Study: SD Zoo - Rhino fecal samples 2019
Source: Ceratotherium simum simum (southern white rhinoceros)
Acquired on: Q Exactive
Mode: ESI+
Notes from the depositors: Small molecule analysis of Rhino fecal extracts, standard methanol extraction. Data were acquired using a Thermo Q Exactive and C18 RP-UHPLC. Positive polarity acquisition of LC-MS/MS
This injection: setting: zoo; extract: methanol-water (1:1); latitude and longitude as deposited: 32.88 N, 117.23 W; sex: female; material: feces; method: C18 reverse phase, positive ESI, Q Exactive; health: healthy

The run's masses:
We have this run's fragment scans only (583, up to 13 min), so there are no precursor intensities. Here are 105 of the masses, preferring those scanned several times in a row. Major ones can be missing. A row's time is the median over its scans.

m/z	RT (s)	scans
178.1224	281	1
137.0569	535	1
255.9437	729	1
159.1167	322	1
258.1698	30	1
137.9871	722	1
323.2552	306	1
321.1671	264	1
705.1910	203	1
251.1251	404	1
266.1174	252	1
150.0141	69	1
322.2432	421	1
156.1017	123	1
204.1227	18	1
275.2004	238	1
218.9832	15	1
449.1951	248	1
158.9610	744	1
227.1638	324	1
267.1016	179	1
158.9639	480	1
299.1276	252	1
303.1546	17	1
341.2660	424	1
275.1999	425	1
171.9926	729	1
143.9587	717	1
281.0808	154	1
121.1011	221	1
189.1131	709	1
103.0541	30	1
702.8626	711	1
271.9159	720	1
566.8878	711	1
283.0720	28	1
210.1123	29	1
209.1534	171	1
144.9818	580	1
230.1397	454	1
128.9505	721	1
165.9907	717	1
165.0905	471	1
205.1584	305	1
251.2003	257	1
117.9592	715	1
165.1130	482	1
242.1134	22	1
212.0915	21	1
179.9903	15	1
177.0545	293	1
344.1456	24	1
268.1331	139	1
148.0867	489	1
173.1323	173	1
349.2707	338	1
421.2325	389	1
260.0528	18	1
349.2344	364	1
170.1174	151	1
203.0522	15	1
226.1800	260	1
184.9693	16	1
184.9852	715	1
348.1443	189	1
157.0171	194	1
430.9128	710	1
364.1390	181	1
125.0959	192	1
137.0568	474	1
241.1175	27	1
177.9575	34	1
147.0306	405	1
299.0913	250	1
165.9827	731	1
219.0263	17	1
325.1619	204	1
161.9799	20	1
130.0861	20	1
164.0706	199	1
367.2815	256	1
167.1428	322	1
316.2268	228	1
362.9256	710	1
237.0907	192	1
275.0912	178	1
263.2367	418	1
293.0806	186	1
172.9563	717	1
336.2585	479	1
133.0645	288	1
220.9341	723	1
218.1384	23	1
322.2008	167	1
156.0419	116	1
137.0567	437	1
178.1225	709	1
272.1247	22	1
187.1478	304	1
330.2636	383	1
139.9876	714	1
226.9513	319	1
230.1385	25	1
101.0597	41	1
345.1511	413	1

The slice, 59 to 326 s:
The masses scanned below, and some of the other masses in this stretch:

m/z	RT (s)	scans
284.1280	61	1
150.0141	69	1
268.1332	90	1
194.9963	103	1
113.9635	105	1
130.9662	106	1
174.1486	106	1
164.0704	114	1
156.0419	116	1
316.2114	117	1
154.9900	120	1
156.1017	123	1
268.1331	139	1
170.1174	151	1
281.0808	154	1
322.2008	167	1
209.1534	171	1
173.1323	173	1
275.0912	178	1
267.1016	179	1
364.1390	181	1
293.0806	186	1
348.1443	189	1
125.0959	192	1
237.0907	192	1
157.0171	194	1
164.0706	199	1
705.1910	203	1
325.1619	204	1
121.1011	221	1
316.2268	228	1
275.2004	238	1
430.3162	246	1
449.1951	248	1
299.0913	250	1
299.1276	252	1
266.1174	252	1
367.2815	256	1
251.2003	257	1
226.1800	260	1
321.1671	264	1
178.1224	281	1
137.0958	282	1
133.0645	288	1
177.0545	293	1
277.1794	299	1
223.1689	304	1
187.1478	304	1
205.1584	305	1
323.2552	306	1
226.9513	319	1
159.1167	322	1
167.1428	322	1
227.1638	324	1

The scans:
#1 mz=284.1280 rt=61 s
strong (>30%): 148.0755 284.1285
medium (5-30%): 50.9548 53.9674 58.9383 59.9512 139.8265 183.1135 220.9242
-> Tentative composition C17H18NO3+. (p = 0.67)

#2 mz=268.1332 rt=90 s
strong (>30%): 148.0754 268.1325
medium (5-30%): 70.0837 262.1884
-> Likely formula C17H17NO2 ([M+H]+, ion C17H18NO2+). (p = 0.74)

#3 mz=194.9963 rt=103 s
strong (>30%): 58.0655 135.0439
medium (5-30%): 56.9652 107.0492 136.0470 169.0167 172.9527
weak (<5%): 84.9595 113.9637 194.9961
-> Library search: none. Formula: undetermined.

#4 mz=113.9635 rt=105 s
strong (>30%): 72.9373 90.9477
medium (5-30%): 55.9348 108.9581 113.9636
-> Likely inorganic or metal-containing ion. (p = 0.80)

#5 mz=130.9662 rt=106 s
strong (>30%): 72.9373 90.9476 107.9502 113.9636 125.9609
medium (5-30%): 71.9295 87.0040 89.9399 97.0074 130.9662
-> Likely inorganic or metal-containing ion. (p = 0.80)

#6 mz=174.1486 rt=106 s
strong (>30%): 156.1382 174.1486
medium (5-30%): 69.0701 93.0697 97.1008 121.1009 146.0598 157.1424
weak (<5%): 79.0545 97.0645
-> [M+H]+ of C9H19NO2; best candidate, uncertain: 9-aminononanoic acid, NCCCCCCCCC(=O)O. (p = 0.65).
Chance of each structure for C9H19NO2 [M+H]+:
- 9-aminononanoic acid, NCCCCCCCCC(=O)O (0.65)
- other (0.35)

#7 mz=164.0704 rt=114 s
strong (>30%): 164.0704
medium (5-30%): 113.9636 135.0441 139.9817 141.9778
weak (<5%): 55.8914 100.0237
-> The ion is C9H10NO2+. A better scan would help confirm this.

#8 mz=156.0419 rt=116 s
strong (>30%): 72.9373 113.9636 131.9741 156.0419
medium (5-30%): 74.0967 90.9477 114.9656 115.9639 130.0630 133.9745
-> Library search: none. Formula: undetermined.

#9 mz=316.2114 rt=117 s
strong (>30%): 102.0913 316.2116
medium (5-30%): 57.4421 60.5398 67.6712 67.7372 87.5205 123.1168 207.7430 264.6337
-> Likely formula C16H29NO5 ([M+H]+, ion C16H30NO5+). A better scan would help confirm this. (p = 0.83)

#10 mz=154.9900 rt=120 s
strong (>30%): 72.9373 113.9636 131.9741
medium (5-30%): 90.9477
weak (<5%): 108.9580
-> Likely inorganic or metal-containing ion. (p = 0.80)

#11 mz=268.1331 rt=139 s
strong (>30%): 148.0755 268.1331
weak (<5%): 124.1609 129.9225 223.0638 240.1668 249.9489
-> Tentative composition C17H18NO2+. (p = 0.73)

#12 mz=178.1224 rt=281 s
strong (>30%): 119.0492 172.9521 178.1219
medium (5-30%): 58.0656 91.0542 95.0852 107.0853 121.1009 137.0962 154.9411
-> Fragment formulas: 137.0962 C9H13O+, 121.1009 C9H13+, 119.0492 C8H7O+, 58.0656 C3H8N+. The ion is C11H16NO+. (p = 0.98).
Chance of each structure for C11H16NO [M]+:
- (2-formylphenyl)methyl-trimethylazanium, C[N+](C)(C)Cc1ccccc1C=O (0.26)
- trimethyl(phenacyl)azanium, C[N+](C)(C)CC(=O)c1ccccc1 (0.03)
- other (0.71)

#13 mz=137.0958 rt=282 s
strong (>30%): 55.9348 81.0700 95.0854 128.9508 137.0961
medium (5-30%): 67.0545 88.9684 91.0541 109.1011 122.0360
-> The ion is C9H13O+. (p = 1.00)

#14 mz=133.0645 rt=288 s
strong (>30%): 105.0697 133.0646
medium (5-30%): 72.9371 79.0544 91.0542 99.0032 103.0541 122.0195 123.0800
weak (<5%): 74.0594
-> Assigned ions: 105.0697 C8H9+, 91.0542 C7H7+. The ion is C9H9O+. (p = 1.00)

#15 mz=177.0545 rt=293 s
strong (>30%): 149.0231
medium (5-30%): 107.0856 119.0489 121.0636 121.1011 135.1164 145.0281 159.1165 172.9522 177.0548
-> The ion is C10H9O3+. (p = 0.99).
Chance of each structure for C10H10O4 [M+H-H2O]+:
- Monoethyl phthalate, CCOC(=O)c1ccccc1C(=O)O (0.29)
- other (0.71)

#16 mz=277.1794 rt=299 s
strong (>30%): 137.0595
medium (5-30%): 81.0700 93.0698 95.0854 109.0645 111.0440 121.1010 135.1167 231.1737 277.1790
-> Assigned ions: 137.0595 C8H9O2+, 135.1167 C10H15+, 121.1010 C9H13+, 111.0440 C6H7O2+, 93.0698 C7H9+, 81.0700 C6H9+. The ion is C17H25O3+. (p = 1.00)

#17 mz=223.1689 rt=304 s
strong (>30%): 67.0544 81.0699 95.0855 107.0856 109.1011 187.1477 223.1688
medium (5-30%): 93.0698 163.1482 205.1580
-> The ion is C14H23O2+. (p = 1.00)

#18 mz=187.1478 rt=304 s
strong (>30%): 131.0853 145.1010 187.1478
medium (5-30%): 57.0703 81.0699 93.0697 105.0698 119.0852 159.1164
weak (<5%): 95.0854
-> The ion is C14H19+. (p = 1.00)

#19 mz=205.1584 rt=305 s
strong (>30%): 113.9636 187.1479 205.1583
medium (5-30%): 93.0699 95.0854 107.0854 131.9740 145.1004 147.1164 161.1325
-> Fragment formulas: 187.1479 C14H19+, 145.1004 C11H13+. The ion is C14H21O+. (p = 1.00)

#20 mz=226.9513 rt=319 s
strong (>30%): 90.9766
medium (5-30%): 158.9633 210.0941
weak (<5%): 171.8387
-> Likely salt cluster ion. (p = 0.65)

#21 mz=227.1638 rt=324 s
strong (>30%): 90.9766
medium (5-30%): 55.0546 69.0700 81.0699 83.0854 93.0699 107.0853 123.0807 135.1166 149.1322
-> The ion is C13H23O3+. (p = 1.00) Likely class: Fatty Acyls.

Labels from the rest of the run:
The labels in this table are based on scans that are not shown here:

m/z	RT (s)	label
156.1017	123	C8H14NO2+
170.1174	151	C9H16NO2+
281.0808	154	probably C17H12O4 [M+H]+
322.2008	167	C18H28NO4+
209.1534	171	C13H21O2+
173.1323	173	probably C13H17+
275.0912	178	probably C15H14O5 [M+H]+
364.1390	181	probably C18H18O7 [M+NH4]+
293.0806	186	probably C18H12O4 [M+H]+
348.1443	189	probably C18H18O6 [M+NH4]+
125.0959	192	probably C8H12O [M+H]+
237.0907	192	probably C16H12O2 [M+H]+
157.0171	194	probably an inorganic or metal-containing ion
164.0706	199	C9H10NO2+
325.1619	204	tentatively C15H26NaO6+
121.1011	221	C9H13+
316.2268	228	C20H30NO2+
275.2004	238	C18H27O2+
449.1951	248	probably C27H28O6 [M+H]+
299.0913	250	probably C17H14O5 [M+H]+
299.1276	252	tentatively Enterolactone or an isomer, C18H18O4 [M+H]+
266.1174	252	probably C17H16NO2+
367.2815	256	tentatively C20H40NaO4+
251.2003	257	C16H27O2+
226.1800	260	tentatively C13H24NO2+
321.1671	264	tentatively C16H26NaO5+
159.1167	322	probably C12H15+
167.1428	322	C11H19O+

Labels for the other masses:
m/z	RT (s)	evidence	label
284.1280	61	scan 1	tentatively C17H18NO3+
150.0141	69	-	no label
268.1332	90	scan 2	probably C17H17NO2 [M+H]+
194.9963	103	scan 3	no label
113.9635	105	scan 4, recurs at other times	probably an inorganic or metal-containing ion (perhaps background, or a peak's tail)
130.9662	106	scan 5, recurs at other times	probably an inorganic or metal-containing ion (perhaps background, or a peak's tail)
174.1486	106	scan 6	tentatively 9-aminononanoic acid, C9H19NO2 [M+H]+
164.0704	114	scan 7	probably C9H10NO2+
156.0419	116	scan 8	no label
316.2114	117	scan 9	probably C16H29NO5 [M+H]+
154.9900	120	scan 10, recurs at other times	probably an inorganic or metal-containing ion (perhaps background, or a peak's tail)
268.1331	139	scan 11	tentatively C17H18NO2+
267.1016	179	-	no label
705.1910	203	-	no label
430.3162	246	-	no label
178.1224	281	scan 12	C11H16NO+
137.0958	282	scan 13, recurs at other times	C9H13O+ (perhaps background, or a peak's tail)
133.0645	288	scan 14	C9H9O+
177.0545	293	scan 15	C10H9O3+
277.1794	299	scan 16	C17H25O3+
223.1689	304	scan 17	C14H23O2+
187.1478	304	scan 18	C14H19+
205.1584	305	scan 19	C14H21O+
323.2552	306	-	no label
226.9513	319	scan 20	probably a salt cluster ion
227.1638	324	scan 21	C13H23O3+